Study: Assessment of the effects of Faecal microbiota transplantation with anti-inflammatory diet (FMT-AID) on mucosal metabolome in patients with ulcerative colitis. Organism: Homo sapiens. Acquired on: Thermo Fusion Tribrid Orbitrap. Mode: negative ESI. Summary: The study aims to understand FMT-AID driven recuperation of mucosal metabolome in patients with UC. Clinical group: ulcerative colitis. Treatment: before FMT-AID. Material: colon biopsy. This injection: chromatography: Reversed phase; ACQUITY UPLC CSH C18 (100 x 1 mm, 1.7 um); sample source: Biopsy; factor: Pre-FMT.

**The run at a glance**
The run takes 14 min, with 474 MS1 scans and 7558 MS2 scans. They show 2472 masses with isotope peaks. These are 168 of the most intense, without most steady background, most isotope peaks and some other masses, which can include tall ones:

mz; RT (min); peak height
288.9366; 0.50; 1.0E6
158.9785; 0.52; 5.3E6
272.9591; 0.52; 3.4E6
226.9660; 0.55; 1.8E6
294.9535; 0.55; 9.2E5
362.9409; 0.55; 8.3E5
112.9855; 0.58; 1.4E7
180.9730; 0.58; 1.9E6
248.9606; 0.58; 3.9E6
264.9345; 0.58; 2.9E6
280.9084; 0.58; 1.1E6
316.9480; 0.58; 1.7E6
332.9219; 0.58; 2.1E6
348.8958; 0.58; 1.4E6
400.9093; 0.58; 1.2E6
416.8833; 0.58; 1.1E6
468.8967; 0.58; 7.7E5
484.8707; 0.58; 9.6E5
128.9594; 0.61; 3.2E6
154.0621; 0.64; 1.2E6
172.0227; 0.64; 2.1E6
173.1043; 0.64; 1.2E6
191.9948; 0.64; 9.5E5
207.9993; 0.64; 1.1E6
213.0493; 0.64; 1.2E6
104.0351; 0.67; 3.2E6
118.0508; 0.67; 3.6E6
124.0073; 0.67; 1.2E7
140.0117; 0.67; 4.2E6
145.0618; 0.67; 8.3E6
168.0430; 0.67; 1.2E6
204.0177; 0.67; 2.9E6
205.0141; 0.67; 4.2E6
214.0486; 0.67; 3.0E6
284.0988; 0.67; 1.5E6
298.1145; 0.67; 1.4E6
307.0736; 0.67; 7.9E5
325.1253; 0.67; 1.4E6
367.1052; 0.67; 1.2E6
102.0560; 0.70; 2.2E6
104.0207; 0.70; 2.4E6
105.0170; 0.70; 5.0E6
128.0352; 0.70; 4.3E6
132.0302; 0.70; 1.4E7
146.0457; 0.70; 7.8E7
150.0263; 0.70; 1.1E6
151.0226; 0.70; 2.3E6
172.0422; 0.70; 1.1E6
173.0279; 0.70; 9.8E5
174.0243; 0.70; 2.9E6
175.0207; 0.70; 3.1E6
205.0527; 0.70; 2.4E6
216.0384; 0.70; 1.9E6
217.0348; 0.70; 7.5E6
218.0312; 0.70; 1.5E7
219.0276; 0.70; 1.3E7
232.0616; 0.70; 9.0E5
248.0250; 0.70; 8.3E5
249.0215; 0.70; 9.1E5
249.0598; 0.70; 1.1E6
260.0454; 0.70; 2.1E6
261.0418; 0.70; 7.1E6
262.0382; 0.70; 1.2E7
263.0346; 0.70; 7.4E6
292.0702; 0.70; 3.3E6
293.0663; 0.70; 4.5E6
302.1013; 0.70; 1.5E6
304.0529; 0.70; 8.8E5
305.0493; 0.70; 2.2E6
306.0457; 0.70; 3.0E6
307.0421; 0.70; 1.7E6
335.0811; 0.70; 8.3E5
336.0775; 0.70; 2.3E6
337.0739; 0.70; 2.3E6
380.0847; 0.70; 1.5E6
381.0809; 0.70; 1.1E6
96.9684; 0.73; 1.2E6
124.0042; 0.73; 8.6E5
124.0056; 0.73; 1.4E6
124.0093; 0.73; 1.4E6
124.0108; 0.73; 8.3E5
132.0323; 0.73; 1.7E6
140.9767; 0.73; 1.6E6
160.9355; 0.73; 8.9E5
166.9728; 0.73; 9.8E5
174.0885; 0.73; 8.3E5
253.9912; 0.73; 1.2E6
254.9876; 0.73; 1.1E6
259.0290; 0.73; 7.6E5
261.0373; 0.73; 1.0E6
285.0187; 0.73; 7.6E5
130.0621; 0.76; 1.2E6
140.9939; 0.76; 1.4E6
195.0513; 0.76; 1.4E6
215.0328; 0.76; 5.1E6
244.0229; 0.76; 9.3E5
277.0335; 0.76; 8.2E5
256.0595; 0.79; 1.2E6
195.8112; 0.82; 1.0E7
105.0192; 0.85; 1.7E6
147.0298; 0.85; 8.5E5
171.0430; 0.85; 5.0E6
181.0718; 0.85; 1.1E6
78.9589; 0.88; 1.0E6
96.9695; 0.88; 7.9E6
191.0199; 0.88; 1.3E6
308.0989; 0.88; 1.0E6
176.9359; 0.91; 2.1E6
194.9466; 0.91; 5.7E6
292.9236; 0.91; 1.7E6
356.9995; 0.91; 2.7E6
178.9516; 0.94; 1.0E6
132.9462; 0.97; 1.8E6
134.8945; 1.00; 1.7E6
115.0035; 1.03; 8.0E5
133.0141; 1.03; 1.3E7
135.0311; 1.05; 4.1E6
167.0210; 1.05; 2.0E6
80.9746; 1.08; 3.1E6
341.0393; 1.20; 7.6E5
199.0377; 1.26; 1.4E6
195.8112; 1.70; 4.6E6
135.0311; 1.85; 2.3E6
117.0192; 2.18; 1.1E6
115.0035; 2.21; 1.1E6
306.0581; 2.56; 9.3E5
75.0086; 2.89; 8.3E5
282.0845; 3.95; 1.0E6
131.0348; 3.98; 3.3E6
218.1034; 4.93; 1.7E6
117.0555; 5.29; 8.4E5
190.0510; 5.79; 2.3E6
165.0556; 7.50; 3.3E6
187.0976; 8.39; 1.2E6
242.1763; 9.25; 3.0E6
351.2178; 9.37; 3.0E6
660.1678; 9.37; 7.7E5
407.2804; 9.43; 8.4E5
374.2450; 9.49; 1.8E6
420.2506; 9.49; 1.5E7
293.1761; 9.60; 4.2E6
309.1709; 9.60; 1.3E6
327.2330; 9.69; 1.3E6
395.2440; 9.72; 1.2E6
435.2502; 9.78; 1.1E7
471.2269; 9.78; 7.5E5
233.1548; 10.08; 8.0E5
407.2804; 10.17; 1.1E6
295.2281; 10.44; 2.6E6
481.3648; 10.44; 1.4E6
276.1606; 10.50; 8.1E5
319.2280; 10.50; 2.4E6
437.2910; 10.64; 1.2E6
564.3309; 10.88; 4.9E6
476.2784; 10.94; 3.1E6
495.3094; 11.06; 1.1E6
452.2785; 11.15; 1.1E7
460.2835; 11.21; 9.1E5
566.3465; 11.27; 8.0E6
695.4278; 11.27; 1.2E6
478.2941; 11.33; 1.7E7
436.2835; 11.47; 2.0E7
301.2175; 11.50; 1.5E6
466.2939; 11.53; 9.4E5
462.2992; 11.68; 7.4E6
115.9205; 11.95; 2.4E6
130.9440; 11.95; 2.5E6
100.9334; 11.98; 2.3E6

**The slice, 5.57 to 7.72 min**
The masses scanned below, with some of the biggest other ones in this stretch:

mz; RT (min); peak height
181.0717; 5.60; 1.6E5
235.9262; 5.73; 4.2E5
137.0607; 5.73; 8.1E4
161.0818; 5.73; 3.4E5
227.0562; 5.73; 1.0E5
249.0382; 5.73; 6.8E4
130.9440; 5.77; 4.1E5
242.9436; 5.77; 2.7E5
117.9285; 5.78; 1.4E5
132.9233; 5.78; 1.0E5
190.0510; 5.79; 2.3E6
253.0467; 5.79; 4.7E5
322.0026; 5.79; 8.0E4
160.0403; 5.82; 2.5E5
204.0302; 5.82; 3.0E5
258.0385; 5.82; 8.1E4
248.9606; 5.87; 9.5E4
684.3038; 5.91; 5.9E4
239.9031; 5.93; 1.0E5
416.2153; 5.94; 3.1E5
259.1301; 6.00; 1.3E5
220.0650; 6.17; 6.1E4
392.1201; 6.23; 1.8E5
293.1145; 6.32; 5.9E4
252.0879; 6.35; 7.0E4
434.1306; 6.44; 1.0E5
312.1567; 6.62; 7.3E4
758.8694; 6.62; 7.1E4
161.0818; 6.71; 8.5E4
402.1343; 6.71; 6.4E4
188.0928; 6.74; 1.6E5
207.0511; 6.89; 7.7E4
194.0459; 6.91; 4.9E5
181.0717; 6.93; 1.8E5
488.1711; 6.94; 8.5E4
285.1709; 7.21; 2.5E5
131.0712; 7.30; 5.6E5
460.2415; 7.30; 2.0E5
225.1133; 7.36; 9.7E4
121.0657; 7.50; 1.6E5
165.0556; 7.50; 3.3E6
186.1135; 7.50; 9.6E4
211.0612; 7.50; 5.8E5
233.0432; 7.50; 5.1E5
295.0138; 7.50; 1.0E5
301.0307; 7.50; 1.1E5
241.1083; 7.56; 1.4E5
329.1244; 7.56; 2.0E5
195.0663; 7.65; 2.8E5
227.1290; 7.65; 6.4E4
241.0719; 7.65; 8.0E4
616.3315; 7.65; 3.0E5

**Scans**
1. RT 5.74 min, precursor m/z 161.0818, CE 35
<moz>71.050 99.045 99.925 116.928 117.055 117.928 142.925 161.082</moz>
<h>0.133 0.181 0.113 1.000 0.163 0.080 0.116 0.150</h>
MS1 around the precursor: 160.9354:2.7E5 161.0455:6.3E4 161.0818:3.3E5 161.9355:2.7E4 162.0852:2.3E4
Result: Unassigned. The spectrum may be mixed.

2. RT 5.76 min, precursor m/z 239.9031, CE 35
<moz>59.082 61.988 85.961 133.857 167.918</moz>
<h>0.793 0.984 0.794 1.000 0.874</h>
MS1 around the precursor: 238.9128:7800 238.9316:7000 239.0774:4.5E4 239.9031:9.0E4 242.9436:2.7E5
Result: Reads as inorganic or metal-containing ion.

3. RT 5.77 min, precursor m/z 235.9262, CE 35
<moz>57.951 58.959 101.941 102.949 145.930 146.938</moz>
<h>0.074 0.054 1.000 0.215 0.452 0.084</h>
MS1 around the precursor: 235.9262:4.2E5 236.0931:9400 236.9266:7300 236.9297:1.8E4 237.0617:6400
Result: Reads as inorganic or metal-containing ion.

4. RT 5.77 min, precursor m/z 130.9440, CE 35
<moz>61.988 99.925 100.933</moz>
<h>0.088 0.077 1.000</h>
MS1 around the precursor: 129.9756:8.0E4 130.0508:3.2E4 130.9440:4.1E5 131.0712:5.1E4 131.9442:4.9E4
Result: Reads as inorganic or metal-containing ion.

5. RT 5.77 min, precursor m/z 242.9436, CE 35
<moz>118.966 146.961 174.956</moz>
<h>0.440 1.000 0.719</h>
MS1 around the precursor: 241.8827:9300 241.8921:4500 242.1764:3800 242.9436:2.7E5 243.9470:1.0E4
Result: Reads as inorganic or metal-containing ion. A better scan would help confirm this.

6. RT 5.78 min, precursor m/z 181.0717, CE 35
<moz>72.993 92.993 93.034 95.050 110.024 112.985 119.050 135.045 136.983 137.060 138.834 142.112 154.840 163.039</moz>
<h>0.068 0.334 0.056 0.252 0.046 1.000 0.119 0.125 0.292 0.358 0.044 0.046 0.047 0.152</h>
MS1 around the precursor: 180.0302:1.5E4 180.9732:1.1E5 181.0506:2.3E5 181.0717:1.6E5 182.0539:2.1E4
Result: Best ion formula, uncertain: C6H13O6-. A better scan would help confirm this. Much of the strong signal is not assigned to this ion. The spectrum may be mixed.

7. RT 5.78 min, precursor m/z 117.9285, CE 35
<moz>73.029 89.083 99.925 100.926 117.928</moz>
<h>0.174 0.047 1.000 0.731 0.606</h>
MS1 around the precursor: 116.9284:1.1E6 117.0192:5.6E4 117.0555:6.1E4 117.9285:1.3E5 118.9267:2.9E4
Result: Reads as inorganic or metal-containing ion.

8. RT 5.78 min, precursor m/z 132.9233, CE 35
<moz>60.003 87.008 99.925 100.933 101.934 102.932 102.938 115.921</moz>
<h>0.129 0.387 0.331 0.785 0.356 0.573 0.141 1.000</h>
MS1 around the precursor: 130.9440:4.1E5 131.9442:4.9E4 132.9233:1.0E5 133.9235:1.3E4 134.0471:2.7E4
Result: Reads as inorganic or metal-containing ion.

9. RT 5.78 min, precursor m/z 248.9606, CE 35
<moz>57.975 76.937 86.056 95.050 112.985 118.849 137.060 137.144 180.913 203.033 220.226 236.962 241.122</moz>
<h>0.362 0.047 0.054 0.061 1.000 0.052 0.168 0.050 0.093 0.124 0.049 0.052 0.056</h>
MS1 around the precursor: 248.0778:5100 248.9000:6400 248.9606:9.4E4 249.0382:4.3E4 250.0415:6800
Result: Reads as inorganic or metal-containing ion. A better scan would help confirm this.

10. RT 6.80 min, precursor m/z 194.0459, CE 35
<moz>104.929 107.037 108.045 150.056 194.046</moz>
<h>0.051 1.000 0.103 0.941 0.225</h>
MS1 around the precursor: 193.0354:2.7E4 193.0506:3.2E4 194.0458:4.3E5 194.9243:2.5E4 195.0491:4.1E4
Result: Fragment formulas: 150.056 C8H8NO2-, 108.045 C6H6NO-. Ion formula C9H8NO4-; adduct and structure open. Likely class: Benzene and substituted derivatives.

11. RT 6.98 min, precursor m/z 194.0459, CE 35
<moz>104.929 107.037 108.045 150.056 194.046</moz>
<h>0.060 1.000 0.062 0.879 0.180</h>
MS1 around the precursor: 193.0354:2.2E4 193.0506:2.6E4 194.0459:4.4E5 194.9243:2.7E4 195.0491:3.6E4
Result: Assigned ions: 150.056 C8H8NO2-, 108.045 C6H6NO-. Ion formula C9H8NO4-; adduct and structure open. Likely class: Benzene and substituted derivatives.

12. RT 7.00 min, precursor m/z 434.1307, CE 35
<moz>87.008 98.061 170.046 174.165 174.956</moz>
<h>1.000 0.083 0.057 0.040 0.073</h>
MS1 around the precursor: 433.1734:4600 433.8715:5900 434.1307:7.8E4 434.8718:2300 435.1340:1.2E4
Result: Best ion formula, uncertain: C17H24NO12-.
Chance of each structure for C17H25NO12 [M-H]-: CC(=O)NC1C(O)CC(O)(C(=O)O)OC1C(OC(C)=O)C(COC(C)=O)OC(C)=O 33% | other 67%

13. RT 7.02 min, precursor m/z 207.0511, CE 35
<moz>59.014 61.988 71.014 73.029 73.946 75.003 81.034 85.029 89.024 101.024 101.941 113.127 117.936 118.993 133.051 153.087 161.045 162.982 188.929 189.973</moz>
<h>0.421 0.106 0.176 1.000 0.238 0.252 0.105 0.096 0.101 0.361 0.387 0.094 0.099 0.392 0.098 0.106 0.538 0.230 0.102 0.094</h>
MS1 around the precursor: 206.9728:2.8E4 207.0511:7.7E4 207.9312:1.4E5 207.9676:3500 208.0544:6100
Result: Ion formula C7H11O7-; adduct and structure open.

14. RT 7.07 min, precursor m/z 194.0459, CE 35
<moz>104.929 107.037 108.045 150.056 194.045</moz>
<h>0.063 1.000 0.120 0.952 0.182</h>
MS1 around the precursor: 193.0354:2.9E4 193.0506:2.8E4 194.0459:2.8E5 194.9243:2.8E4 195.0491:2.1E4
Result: Ion formula C9H8NO4-; adduct and structure open. Likely class: Benzene and substituted derivatives.

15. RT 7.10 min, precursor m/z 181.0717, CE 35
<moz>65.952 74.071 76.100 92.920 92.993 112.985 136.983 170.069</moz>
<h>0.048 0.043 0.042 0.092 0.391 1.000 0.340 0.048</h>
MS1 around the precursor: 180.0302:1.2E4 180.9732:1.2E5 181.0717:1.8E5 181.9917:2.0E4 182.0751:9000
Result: Best ion formula, uncertain: C6H13O6-. Much of the strong signal is not assigned to this ion.

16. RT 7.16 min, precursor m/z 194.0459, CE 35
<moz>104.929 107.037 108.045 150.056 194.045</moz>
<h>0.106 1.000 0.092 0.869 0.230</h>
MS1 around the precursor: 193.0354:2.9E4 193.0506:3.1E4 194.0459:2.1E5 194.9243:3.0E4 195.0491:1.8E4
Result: Peaks explained: 150.056 C8H8NO2-, 108.045 C6H6NO-. Ion formula C9H8NO4-; adduct and structure open. Likely class: Benzene and substituted derivatives.

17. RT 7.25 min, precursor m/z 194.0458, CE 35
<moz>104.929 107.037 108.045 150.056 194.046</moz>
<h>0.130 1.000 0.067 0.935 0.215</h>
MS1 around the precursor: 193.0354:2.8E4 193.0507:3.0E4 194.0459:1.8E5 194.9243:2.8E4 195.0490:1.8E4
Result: Ion formula C9H8NO4-; adduct and structure open. Likely class: Benzene and substituted derivatives.

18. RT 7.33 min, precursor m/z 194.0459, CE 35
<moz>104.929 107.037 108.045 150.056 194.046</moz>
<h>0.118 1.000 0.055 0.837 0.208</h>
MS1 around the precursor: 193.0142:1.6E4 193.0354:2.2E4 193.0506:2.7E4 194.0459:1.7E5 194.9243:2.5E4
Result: Ion formula C9H8NO4-; adduct and structure open. Likely class: Benzene and substituted derivatives.

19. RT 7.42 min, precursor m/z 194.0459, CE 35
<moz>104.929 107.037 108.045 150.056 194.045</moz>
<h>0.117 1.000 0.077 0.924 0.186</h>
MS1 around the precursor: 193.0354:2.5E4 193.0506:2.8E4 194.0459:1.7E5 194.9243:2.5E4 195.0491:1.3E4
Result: Fragments: 150.056 C8H8NO2-, 108.045 C6H6NO-. Ion formula C9H8NO4-; adduct and structure open. Likely class: Benzene and substituted derivatives.

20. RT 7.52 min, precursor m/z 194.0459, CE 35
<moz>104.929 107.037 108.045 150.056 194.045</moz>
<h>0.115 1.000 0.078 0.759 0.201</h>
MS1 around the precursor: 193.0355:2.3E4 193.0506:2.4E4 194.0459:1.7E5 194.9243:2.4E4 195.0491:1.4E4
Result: Peaks explained: 150.056 C8H8NO2-, 108.045 C6H6NO-. Ion formula C9H8NO4-; adduct and structure open. Likely class: Benzene and substituted derivatives.

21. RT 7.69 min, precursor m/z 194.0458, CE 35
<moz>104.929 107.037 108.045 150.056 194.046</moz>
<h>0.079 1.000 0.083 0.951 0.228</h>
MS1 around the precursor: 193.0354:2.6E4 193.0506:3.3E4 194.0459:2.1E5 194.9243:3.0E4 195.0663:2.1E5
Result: Ion formula C9H8NO4-; adduct and structure open. Likely class: Benzene and substituted derivatives.

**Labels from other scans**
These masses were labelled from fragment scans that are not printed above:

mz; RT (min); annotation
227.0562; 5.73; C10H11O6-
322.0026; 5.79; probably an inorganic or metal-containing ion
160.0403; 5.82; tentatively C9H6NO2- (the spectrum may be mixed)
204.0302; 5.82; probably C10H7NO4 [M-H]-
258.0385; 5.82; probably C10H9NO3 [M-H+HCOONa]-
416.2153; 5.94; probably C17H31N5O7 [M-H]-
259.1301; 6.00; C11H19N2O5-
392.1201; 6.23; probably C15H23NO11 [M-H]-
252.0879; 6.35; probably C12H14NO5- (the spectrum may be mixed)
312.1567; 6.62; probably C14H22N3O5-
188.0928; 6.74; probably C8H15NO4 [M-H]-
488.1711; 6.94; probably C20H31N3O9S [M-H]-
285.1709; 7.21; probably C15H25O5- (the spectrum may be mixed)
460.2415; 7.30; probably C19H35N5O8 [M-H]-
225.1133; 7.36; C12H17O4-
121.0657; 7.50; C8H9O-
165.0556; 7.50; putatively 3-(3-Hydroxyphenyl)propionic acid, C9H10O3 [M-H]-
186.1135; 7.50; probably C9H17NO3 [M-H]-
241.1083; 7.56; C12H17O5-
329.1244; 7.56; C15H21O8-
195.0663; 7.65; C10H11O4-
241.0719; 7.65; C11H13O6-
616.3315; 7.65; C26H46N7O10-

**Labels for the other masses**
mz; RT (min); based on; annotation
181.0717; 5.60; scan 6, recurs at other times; tentatively C6H13O6- (the spectrum may be mixed) (perhaps background, or a peak's tail)
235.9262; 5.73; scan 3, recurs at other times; probably an inorganic or metal-containing ion (perhaps background, or a peak's tail)
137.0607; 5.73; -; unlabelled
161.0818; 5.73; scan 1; unlabelled
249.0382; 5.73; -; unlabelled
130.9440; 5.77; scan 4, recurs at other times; probably an inorganic or metal-containing ion (perhaps background, or a peak's tail)
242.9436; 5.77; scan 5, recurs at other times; probably an inorganic or metal-containing ion (perhaps background, or a peak's tail)
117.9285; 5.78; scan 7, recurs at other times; probably an inorganic or metal-containing ion (perhaps background, or a peak's tail)
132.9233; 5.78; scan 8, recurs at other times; probably an inorganic or metal-containing ion (perhaps background, or a peak's tail)
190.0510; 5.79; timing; probably [M-H]- of the molecule that gives 258.0385 (C10H9NO3)
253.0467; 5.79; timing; probably [M+NO3]- of the molecule that gives 258.0385 (C10H9NO3)
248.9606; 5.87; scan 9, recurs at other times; probably an inorganic or metal-containing ion (perhaps background, or a peak's tail)
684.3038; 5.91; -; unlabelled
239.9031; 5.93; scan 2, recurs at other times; probably an inorganic or metal-containing ion (perhaps background, or a peak's tail)
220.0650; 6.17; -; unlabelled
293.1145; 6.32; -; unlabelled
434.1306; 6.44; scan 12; tentatively C17H24NO12-
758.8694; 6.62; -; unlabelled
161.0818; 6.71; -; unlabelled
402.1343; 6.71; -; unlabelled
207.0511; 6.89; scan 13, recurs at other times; C7H11O7- (perhaps background, or a peak's tail)
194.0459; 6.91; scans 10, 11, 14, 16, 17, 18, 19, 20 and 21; C9H8NO4-
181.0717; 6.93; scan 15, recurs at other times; tentatively C6H13O6- (the spectrum may be mixed) (perhaps background, or a peak's tail)
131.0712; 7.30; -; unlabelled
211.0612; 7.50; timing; probably [M+HCOO]- of the molecule that gives 165.0556 (putatively 3-(3-Hydroxyphenyl)propionic acid)
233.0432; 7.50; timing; probably [M-H+HCOONa]- of the molecule that gives 165.0556 (putatively 3-(3-Hydroxyphenyl)propionic acid)
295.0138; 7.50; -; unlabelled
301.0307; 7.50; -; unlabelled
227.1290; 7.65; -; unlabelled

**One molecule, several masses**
- At 5.82 min, 3 masses probably come from one molecule, C10H9NO3: 258.0385 [M-H+HCOONa]-, 190.0510 [M-H]- and 253.0467 [M+NO3]-.
- At 7.50 min, 3 masses probably come from one molecule, putatively 3-(3-Hydroxyphenyl)propionic acid (C9H10O3): 165.0556 [M-H]-, 211.0612 [M+HCOO]- and 233.0432 [M-H+HCOONa]-.